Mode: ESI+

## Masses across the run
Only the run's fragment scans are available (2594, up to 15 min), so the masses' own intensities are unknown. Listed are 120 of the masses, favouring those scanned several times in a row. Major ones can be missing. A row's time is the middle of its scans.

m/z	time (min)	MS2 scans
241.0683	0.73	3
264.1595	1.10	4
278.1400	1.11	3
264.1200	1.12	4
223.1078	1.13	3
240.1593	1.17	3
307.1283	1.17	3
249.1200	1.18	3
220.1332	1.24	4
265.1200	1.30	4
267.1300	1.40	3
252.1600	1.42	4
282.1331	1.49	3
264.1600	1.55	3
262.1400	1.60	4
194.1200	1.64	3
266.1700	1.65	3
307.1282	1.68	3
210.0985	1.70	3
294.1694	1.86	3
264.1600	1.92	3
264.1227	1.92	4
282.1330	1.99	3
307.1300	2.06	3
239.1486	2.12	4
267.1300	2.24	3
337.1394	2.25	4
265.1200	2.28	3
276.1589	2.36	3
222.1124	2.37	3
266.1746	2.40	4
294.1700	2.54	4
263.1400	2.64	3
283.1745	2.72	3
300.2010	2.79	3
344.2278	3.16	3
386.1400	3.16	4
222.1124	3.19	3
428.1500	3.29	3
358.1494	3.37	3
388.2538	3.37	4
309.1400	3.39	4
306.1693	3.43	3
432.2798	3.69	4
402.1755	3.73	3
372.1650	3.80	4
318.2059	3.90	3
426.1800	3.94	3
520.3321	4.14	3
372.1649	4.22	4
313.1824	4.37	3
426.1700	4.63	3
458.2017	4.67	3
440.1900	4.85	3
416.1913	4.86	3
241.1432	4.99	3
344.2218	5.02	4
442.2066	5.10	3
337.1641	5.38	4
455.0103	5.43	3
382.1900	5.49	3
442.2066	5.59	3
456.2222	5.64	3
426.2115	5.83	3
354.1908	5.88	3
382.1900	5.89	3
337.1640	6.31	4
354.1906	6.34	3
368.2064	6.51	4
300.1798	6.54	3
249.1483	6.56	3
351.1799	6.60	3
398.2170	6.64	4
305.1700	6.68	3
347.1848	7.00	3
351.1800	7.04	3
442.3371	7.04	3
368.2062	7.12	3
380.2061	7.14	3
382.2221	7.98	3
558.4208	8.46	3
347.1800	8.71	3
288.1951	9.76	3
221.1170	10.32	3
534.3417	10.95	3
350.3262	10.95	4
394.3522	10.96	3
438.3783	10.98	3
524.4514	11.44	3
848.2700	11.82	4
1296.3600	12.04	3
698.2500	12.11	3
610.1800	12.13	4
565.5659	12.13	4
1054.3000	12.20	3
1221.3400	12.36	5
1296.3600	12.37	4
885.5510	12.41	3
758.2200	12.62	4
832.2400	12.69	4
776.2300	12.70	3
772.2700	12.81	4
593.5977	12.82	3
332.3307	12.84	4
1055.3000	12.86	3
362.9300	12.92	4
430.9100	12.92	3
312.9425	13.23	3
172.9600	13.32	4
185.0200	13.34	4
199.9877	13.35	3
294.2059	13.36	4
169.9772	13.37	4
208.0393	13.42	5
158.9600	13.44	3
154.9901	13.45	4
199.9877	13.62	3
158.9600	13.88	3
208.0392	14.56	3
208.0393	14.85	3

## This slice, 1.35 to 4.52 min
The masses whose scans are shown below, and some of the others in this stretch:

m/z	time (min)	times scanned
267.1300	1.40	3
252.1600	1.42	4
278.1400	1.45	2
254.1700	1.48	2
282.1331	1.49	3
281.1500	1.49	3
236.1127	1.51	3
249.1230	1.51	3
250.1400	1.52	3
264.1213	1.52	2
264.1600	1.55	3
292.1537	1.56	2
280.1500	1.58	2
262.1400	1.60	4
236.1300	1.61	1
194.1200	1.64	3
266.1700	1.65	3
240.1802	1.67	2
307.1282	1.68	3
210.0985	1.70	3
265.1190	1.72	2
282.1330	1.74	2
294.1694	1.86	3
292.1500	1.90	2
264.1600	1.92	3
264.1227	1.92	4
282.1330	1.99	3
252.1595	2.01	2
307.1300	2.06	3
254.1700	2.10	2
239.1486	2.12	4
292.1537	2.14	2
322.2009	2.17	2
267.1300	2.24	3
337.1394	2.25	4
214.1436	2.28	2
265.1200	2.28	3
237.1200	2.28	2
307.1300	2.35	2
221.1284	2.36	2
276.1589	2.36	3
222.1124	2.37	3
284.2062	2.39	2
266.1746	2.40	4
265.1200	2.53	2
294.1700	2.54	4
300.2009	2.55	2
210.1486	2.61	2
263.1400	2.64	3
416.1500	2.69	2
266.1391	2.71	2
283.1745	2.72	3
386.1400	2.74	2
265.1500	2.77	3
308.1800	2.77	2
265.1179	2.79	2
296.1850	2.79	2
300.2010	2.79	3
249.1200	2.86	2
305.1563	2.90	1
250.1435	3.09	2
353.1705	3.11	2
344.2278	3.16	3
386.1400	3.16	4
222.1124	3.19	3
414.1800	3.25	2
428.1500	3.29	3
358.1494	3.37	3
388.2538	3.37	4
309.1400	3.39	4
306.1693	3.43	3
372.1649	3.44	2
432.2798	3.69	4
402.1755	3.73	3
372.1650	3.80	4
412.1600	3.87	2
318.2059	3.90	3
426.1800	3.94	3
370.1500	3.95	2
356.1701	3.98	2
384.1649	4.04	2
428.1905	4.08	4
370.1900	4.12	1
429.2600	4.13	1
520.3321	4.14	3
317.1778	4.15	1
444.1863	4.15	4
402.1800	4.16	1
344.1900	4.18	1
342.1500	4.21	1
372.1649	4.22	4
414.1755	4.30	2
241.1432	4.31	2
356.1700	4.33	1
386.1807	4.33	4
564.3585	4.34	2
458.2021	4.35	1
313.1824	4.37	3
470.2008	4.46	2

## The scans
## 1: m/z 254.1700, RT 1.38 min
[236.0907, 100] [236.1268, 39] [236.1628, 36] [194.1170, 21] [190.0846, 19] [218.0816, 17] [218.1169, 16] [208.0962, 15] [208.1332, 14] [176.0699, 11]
Formula: undetermined. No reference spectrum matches.

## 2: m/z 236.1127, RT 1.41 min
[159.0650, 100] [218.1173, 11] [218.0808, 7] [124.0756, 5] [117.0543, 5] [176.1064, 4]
[M+NH4]+ of C9H14O6, probably triacetin, CC(=O)OCC(COC(C)=O)OC(C)=O.
Assigned peaks: m/z 159.0650 C7H11O4+ (C2H7NO2 lost); m/z 117.0543 C5H9O3+
Chance of each structure for C9H14O6 [M+NH4]+: triacetin, CC(=O)OCC(COC(C)=O)OC(C)=O (81%); 1,1-diacetyloxypropan-2-yl acetate, CC(=O)OC(C)C(OC(C)=O)OC(C)=O (4%); not listed (15%)

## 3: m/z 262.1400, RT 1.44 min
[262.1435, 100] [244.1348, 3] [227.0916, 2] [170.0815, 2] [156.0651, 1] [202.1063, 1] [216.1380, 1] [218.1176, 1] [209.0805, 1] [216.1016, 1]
By mass alone: 156.0651 C7H10NO3+. Formula: undetermined. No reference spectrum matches.

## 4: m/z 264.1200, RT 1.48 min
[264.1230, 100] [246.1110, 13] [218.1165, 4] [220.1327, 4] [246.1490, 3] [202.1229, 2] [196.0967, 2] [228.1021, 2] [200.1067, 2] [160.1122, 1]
Likely formula C14H17NO4 ([M+H]+, ion C14H18NO4+).
Assigned peaks: m/z 264.1230 C14H18NO4+ (precursor); m/z 228.1021 C14H14NO2+ (2 H2O lost); m/z 220.1327 C13H18NO2+ (CO2 lost); m/z 218.1165 C13H16NO2+ (CH2O2 lost); m/z 202.1229 C13H16NO+ (CH2O3 lost); m/z 200.1067 C13H14NO+ (CH2O2 + H2O lost); m/z 196.0967 C10H14NO3+ (C4H4O lost); m/z 160.1122 C11H14N+

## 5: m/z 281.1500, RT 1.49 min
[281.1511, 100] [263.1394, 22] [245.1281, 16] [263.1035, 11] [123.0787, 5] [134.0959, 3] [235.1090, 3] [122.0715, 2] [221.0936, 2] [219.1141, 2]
Precursor loses H2O to 263.1394, 2 H2O to 245.1281, C2H6O to 235.1090. By mass alone: 134.0959 C9H12N+, 122.0715 C6H8N3+. Formula: undetermined. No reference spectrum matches.

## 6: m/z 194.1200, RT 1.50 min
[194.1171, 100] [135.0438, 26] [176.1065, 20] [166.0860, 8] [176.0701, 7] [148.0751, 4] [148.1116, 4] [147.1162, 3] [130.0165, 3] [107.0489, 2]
Likely formula C11H15NO2 ([M+H]+, ion C11H16NO2+).
Assigned peaks: m/z 194.1171 C11H16NO2+ (precursor); m/z 176.1065 C11H14NO+ (H2O lost); m/z 166.0860 C9H12NO2+ (C2H4 lost); m/z 148.1116 C10H14N+ (CH2O2 lost); m/z 148.0751 C9H10NO+ (C2H6O lost); m/z 135.0438 C8H7O2+ (C3H9N lost); m/z 107.0489 C7H7O+ (C4H9NO lost)

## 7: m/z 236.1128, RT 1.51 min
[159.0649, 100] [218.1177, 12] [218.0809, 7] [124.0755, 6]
[M+NH4]+ of C9H14O6, probably triacetin, CC(=O)OCC(COC(C)=O)OC(C)=O.
Assigned peaks: m/z 159.0649 C7H11O4+ (C2H7NO2 lost)
Chance of each structure for C9H14O6 [M+NH4]+: triacetin, CC(=O)OCC(COC(C)=O)OC(C)=O (81%); 1,1-diacetyloxypropan-2-yl acetate, CC(=O)OC(C)C(OC(C)=O)OC(C)=O (4%); not listed (15%)

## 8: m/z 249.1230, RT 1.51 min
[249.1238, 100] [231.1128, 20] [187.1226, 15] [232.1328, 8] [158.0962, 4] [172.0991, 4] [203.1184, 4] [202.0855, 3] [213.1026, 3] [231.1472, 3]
Likely formula C13H16N2O3 ([M+H]+, ion C13H17N2O3+).
Assigned peaks: m/z 249.1238 C13H17N2O3+ (precursor); m/z 231.1128 C13H15N2O2+ (H2O lost); m/z 213.1026 C13H13N2O+ (2 H2O lost); m/z 203.1184 C12H15N2O+ (CH2O2 lost); m/z 202.0855 C12H12NO2+ (CH5NO lost); m/z 187.1226 C12H15N2+ (CH2O3 lost); m/z 172.0991 C11H12N2+•; m/z 158.0962 C11H12N+ (C2H5NO3 lost)

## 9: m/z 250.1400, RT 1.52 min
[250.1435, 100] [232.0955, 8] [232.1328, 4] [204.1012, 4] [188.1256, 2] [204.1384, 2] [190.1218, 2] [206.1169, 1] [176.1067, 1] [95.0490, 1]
By mass alone: 95.0490 C6H7O+. Formula: undetermined. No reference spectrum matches.

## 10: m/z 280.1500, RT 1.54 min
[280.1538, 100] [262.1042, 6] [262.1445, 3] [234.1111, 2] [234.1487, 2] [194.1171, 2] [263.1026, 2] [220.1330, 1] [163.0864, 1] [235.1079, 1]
Formula: undetermined. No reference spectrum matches.

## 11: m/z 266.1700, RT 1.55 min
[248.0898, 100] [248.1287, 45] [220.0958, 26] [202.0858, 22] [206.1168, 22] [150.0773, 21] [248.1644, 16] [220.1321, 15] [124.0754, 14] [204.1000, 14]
Formula: undetermined. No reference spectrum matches.

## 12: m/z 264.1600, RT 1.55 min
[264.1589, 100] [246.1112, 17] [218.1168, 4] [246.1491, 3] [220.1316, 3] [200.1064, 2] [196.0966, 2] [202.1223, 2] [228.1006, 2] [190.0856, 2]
Ion formula probably C15H22NO3+.

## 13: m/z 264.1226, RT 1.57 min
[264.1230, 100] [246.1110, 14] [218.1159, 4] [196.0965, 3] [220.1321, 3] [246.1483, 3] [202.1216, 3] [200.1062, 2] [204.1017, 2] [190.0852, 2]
Ion formula C14H18NO4+; adduct and structure open.

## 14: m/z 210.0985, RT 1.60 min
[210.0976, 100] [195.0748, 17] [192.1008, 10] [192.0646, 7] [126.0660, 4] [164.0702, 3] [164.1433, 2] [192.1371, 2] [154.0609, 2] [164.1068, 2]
Likely formula C8H11N5O2 ([M+H]+, ion C8H12N5O2+). Class: Imidazopyrimidines.
Assigned peaks: m/z 210.0976 C8H12N5O2+ (precursor); m/z 195.0748 C7H9N5O2+•; m/z 192.0646 C8H8N4O2+•; m/z 154.0609 C6H8N3O2+ (C2H4N2 lost); m/z 126.0660 C5H8N3O+ (C3H4N2O lost)
Chance of each structure for C8H11N5O2 [M+H]+: 8-Aminocaffeine, Cn1c(=O)c2c(nc(N)n2C)n(C)c1=O (7%); 8-hydroxy-6-imino-1,3,9-trimethylpurin-2-one, Cn1c(=N)c2nc(O)n(C)c2n(C)c1=O (5%); 2-amino-6-methoxy-7,9-dimethylpurin-8-one, COc1nc(N)nc2c1n(C)c(=O)n2C (4%); not listed (84%)

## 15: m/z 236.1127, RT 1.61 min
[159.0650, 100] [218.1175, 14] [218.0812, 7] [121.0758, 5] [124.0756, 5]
[M+NH4]+ of C9H14O6, probably triacetin, CC(=O)OCC(COC(C)=O)OC(C)=O.
Assigned peaks: m/z 159.0650 C7H11O4+ (C2H7NO2 lost)
Chance of each structure for C9H14O6 [M+NH4]+: triacetin, CC(=O)OCC(COC(C)=O)OC(C)=O (80%); 1,1-diacetyloxypropan-2-yl acetate, CC(=O)OC(C)C(OC(C)=O)OC(C)=O (4%); not listed (16%)

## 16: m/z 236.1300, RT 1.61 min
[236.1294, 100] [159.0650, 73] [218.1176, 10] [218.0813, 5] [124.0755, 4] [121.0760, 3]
Formula: undetermined. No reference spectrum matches.

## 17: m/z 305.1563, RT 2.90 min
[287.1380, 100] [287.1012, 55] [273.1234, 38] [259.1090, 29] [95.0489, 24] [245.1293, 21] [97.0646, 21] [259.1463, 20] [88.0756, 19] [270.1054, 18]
By mass alone: 97.0646 C6H9O+, 95.0489 C6H7O+, 88.0756 C4H10NO+. Formula: undetermined. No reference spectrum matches.

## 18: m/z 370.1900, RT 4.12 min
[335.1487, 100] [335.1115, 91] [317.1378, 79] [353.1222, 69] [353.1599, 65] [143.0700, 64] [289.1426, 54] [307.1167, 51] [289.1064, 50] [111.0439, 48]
Likely calcium adduct ion: CaC17H32NO5+.

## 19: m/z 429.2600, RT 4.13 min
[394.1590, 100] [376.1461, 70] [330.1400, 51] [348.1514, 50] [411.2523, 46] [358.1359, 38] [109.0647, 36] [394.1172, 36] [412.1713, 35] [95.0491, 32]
Ion formula probably C21H37N2O7+. A better scan would help confirm this.

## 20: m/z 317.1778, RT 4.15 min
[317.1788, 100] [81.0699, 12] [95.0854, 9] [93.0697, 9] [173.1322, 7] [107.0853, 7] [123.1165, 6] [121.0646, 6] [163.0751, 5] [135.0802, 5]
By mass alone: 173.1322 C13H17+, 123.1165 C9H15+, 107.0853 C8H11+, 95.0854 C7H11+, 93.0697 C7H9+, 81.0699 C6H9+. Tentative formulas, best first: C16H29O4S+, score 0.41. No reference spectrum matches.

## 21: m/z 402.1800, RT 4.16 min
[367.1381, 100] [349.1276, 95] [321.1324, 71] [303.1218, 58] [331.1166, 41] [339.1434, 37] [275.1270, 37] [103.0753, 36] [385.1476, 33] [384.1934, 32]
Reads as metal adduct ion.

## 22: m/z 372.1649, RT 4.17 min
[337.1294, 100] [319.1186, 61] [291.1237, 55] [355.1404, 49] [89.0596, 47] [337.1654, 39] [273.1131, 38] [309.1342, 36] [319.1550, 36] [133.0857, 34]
Ion formula C17H26NO8+; adduct and structure open. A better scan would help confirm this.

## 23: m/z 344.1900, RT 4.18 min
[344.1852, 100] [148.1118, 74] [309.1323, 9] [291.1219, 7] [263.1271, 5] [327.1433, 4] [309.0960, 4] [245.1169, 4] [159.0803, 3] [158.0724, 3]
By mass alone: 148.1118 C10H14N+. Tentative formulas, best first: C13H30NO9+, score 0.08. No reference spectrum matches.

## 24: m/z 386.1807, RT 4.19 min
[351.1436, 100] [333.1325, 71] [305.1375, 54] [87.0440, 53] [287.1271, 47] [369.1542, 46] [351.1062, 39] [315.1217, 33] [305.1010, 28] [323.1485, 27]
Likely formula C18H24O8 ([M+NH4]+, ion C18H28NO8+).
Assigned peaks: m/z 369.1542 C18H25O8+ (NH3 lost); m/z 351.1436 C18H23O7+ (H2O + NH3 lost); m/z 333.1325 C18H21O6+ (2 H2O + NH3 lost); m/z 323.1485 C17H23O6+ (CH5NO2 lost); m/z 315.1217 C18H19O5+; m/z 305.1375 C17H21O5+; m/z 305.1010 C16H17O6+; m/z 287.1271 C17H19O4+; m/z 87.0440 C4H7O2+

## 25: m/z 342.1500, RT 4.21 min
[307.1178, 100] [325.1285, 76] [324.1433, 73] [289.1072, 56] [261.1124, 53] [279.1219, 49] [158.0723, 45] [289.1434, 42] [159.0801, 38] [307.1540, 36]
Likely calcium adduct ion: CaC11H30N2O5S+.

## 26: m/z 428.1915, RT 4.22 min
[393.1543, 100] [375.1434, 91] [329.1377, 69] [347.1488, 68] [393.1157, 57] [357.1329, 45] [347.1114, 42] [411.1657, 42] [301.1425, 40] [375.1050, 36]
Likely formula C20H26O9 ([M+NH4]+, ion C20H30NO9+).
Assigned peaks: m/z 411.1657 C20H27O9+ (NH3 lost); m/z 393.1543 C20H25O8+ (H2O + NH3 lost); m/z 375.1434 C20H23O7+ (2 H2O + NH3 lost); m/z 357.1329 C20H21O6+; m/z 347.1488 C19H23O6+; m/z 347.1114 C18H19O7+; m/z 329.1377 C19H21O5+; m/z 301.1425 C18H21O4+

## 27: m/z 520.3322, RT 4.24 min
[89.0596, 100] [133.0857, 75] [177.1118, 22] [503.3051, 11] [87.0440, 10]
Neutral formula C22H46O12 ([M+NH4]+); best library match undecaethylene glycol, SMILES OCCOCCOCCOCCOCCOCCOCCOCCOCCOCCOCCO. Belongs to Organic oxygen compounds > Organooxygen compounds.
Assigned peaks: m/z 503.3051 C22H47O12+ (NH3 lost); m/z 177.1118 C8H17O4+ (*CCOCCOCCOCCO); m/z 133.0857 C6H13O3+ (*CCOCCOCCO); m/z 89.0596 C4H9O2+ (*CCOCCO); m/z 87.0440 C4H7O2+

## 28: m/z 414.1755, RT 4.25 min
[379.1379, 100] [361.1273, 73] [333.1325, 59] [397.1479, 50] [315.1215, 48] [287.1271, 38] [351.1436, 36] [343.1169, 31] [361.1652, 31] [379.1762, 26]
Likely formula C19H24O9 ([M+NH4]+, ion C19H28NO9+).
Assigned peaks: m/z 397.1479 C19H25O9+ (NH3 lost); m/z 379.1379 C19H23O8+ (H2O + NH3 lost); m/z 361.1273 C19H21O7+ (2 H2O + NH3 lost); m/z 351.1436 C18H23O7+ (CH5NO2 lost); m/z 343.1169 C19H19O6+; m/z 333.1325 C18H21O6+; m/z 315.1215 C18H19O5+; m/z 287.1271 C17H19O4+

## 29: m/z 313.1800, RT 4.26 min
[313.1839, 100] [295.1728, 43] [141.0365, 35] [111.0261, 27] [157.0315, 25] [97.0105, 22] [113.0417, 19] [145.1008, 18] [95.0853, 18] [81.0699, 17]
By mass alone: 145.1008 C11H13+, 95.0853 C7H11+, 81.0699 C6H9+. Formula: undetermined. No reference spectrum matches.

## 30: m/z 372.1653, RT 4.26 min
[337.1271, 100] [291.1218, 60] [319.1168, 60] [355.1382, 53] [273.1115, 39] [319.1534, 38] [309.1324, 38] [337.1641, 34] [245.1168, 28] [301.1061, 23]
Likely formula C17H22O8 ([M+NH4]+, ion C17H26NO8+).
Assigned peaks: m/z 355.1382 C17H23O8+ (NH3 lost); m/z 337.1271 C17H21O7+ (H2O + NH3 lost); m/z 319.1168 C17H19O6+ (2 H2O + NH3 lost); m/z 309.1324 C16H21O6+ (CH5NO2 lost); m/z 301.1061 C17H17O5+; m/z 291.1218 C16H19O5+; m/z 273.1115 C16H17O4+; m/z 245.1168 C15H17O3+

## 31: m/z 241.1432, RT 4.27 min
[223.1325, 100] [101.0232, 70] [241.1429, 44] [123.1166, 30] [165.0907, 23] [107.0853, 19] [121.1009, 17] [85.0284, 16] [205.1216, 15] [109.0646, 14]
Likely formula C13H20O4 ([M+H]+, ion C13H21O4+).
Assigned peaks: m/z 241.1429 C13H21O4+ (precursor); m/z 223.1325 C13H19O3+ (H2O lost); m/z 205.1216 C13H17O2+ (2 H2O lost); m/z 165.0907 C10H13O2+ (C3H8O2 lost); m/z 123.1166 C9H15+; m/z 121.1009 C9H13+; m/z 109.0646 C7H9O+; m/z 107.0853 C8H11+; m/z 101.0232 C4H5O3+; m/z 85.0284 C4H5O2+

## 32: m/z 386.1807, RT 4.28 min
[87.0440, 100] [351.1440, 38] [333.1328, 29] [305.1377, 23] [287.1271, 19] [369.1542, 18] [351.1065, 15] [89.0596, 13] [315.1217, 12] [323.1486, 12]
Likely formula C18H24O8 ([M+NH4]+, ion C18H28NO8+).
Assigned peaks: m/z 369.1542 C18H25O8+ (NH3 lost); m/z 351.1440 C18H23O7+ (H2O + NH3 lost); m/z 333.1328 C18H21O6+ (2 H2O + NH3 lost); m/z 323.1486 C17H23O6+ (CH5NO2 lost); m/z 315.1217 C18H19O5+; m/z 305.1377 C17H21O5+; m/z 287.1271 C17H19O4+; m/z 89.0596 C4H9O2+; m/z 87.0440 C4H7O2+

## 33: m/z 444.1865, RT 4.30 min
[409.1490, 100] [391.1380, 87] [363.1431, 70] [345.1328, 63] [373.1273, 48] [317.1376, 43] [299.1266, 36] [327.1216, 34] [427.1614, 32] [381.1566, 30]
Likely formula C20H26O10 ([M+NH4]+, ion C20H30NO10+).
Assigned peaks: m/z 409.1490 C20H25O9+ (H2O + NH3 lost); m/z 391.1380 C20H23O8+ (2 H2O + NH3 lost); m/z 373.1273 C20H21O7+; m/z 363.1431 C19H23O7+; m/z 345.1328 C19H21O6+; m/z 327.1216 C19H19O5+; m/z 317.1376 C18H21O5+; m/z 299.1266 C18H19O4+

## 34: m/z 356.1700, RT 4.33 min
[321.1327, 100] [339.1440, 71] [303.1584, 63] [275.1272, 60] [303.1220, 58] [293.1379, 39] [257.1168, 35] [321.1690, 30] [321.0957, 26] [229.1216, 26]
Likely formula C17H22O7 ([M+NH4]+, ion C17H26NO7+).
Assigned peaks: m/z 339.1440 C17H23O7+ (NH3 lost); m/z 321.1327 C17H21O6+ (H2O + NH3 lost); m/z 303.1220 C17H19O5+ (2 H2O + NH3 lost); m/z 293.1379 C16H21O5+ (CH5NO2 lost); m/z 275.1272 C16H19O4+; m/z 257.1168 C16H17O3+; m/z 229.1216 C15H17O2+

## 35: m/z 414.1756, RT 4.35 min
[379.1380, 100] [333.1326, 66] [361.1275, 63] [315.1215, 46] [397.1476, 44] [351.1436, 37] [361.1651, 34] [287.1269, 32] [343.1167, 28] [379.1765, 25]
Likely formula C19H24O9 ([M+NH4]+, ion C19H28NO9+).
Assigned peaks: m/z 397.1476 C19H25O9+ (NH3 lost); m/z 379.1380 C19H23O8+ (H2O + NH3 lost); m/z 361.1275 C19H21O7+ (2 H2O + NH3 lost); m/z 351.1436 C18H23O7+ (CH5NO2 lost); m/z 343.1167 C19H19O6+; m/z 333.1326 C18H21O6+; m/z 315.1215 C18H19O5+; m/z 287.1269 C17H19O4+

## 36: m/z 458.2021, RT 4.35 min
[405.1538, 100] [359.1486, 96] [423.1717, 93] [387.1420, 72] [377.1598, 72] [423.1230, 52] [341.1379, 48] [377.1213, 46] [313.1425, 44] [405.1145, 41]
Likely formula C21H28O10 ([M+NH4]+, ion C21H32NO10+).
Assigned peaks: m/z 405.1538 C21H25O8+ (2 H2O + NH3 lost); m/z 387.1420 C21H23O7+; m/z 377.1598 C20H25O7+; m/z 377.1213 C19H21O8+; m/z 359.1486 C20H23O6+; m/z 341.1379 C20H21O5+; m/z 313.1425 C19H21O4+

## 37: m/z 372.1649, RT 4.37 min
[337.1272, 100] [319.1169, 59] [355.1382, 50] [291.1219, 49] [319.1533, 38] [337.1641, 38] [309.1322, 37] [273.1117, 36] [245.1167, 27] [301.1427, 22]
Likely formula C17H22O8 ([M+NH4]+, ion C17H26NO8+).
Assigned peaks: m/z 355.1382 C17H23O8+ (NH3 lost); m/z 337.1272 C17H21O7+ (H2O + NH3 lost); m/z 319.1169 C17H19O6+ (2 H2O + NH3 lost); m/z 309.1322 C16H21O6+ (CH5NO2 lost); m/z 291.1219 C16H19O5+; m/z 273.1117 C16H17O4+; m/z 245.1167 C15H17O3+

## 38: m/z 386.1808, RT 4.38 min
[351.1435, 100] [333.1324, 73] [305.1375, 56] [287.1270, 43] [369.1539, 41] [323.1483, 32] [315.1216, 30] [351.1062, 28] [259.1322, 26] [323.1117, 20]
Likely formula C18H24O8 ([M+NH4]+, ion C18H28NO8+).
Assigned peaks: m/z 369.1539 C18H25O8+ (NH3 lost); m/z 351.1435 C18H23O7+ (H2O + NH3 lost); m/z 333.1324 C18H21O6+ (2 H2O + NH3 lost); m/z 323.1483 C17H23O6+ (CH5NO2 lost); m/z 323.1117 C16H19O7+; m/z 315.1216 C18H19O5+; m/z 305.1375 C17H21O5+; m/z 287.1270 C17H19O4+; m/z 259.1322 C16H19O3+

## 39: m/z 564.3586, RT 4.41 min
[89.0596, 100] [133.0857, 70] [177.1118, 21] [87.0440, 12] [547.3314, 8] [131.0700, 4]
dodecaethylene glycol, C24H50O13, [M+NH4]+, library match (level 2). SMILES OCCOCCOCCOCCOCCOCCOCCOCCOCCOCCOCCOCCO. Belongs to Organic oxygen compounds > Organooxygen compounds.
Assigned peaks: m/z 547.3314 C24H51O13+ (NH3 lost); m/z 177.1118 C8H17O4+ (*CCOCCOCCOCCO); m/z 133.0857 C6H13O3+ (*CCOCCOCCO); m/z 131.0700 C6H11O3+; m/z 89.0596 C4H9O2+ (*CCOCCO); m/z 87.0440 C4H7O2+

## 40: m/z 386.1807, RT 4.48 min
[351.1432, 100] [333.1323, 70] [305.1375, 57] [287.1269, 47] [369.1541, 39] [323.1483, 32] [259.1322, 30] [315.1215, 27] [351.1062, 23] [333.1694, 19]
Likely formula C18H24O8 ([M+NH4]+, ion C18H28NO8+).
Assigned peaks: m/z 369.1541 C18H25O8+ (NH3 lost); m/z 351.1432 C18H23O7+ (H2O + NH3 lost); m/z 333.1323 C18H21O6+ (2 H2O + NH3 lost); m/z 323.1483 C17H23O6+ (CH5NO2 lost); m/z 315.1215 C18H19O5+; m/z 305.1375 C17H21O5+; m/z 287.1269 C17H19O4+; m/z 259.1322 C16H19O3+

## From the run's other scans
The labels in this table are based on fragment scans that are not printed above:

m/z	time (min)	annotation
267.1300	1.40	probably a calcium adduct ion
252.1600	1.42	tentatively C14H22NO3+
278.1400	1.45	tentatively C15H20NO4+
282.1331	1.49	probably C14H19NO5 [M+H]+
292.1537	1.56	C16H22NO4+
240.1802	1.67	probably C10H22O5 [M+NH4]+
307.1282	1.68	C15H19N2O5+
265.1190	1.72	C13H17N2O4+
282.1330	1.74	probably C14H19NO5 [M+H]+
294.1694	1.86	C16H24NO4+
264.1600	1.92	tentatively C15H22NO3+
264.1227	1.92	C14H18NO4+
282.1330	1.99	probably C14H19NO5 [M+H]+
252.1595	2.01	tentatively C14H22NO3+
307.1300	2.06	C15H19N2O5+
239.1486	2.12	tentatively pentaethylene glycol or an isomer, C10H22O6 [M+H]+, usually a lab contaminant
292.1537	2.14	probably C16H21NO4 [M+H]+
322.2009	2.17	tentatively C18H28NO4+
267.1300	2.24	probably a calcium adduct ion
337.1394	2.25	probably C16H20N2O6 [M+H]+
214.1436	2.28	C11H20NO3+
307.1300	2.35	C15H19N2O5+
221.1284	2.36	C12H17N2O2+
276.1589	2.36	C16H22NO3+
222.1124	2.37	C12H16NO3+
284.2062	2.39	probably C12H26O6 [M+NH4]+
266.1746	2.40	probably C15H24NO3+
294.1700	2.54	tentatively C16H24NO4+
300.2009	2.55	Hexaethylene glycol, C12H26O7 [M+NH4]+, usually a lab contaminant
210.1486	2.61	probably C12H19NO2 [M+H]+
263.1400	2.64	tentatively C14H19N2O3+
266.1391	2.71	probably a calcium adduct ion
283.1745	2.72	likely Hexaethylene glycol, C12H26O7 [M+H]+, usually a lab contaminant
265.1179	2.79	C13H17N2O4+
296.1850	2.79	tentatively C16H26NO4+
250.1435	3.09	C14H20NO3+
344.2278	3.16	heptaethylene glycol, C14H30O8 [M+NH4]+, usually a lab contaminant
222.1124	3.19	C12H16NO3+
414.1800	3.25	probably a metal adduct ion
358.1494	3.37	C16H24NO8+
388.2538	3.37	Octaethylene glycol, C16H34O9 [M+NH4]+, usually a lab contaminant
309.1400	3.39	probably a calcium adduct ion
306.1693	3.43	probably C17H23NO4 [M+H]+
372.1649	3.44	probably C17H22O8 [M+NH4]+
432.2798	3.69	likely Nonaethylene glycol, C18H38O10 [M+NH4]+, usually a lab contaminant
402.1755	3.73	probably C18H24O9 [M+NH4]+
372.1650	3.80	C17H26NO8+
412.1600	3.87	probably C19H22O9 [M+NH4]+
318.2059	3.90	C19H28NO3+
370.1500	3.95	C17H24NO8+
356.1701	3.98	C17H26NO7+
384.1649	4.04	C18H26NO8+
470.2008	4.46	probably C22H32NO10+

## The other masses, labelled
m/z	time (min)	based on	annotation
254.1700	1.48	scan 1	unassigned
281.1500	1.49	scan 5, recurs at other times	unassigned (perhaps background, or a peak's tail)
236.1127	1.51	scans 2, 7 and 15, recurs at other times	likely triacetin, C9H14O6 [M+NH4]+ (perhaps background, or a peak's tail)
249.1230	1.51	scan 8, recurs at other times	probably C13H16N2O3 [M+H]+ (perhaps background, or a peak's tail)
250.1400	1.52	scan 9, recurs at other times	unassigned (perhaps background, or a peak's tail)
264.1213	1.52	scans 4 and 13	probably C14H17NO4 [M+H]+
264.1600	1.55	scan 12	tentatively C15H22NO3+
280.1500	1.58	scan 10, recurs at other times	unassigned (perhaps background, or a peak's tail)
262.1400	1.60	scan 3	unassigned
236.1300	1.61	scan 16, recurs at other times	unassigned (perhaps background, or a peak's tail)
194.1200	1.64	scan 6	probably C11H15NO2 [M+H]+
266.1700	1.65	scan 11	unassigned
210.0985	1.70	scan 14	probably C8H11N5O2 [M+H]+
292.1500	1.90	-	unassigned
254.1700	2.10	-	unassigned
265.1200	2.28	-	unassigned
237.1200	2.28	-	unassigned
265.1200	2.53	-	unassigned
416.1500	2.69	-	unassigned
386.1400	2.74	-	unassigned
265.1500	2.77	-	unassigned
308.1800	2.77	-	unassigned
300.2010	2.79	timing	probably [M+NH4]+ of the molecule that gives 283.1745 (likely Hexaethylene glycol), usually a lab contaminant
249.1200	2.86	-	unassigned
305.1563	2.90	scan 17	unassigned
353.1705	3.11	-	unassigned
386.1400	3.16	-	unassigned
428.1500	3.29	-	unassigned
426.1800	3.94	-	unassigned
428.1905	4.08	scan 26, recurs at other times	probably C20H26O9 [M+NH4]+ (perhaps background, or a peak's tail)
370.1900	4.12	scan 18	probably a calcium adduct ion
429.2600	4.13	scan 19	tentatively C21H37N2O7+
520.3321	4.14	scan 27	putatively undecaethylene glycol, C22H46O12 [M+NH4]+, usually a lab contaminant
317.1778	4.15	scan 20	unassigned
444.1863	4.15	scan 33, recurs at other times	probably C20H26O10 [M+NH4]+ (perhaps background, or a peak's tail)
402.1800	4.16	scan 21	probably a metal adduct ion
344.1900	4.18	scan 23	unassigned
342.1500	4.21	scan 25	probably a calcium adduct ion
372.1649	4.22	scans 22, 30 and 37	probably C17H22O8 [M+NH4]+
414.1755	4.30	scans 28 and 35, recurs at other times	probably C19H24O9 [M+NH4]+ (perhaps background, or a peak's tail)
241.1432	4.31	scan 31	probably C13H20O4 [M+H]+
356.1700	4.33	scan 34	probably C17H22O7 [M+NH4]+
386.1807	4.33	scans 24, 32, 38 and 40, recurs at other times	probably C18H24O8 [M+NH4]+ (perhaps background, or a peak's tail)
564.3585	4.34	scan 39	putatively dodecaethylene glycol, C24H50O13 [M+NH4]+, usually a lab contaminant
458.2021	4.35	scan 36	probably C21H28O10 [M+NH4]+
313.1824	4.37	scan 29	unassigned

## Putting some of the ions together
- At 2.72 min, 2 masses probably come from one molecule, likely Hexaethylene glycol (C12H26O7), usually a lab contaminant: 283.1745 [M+H]+ and 300.2010 [M+NH4]+.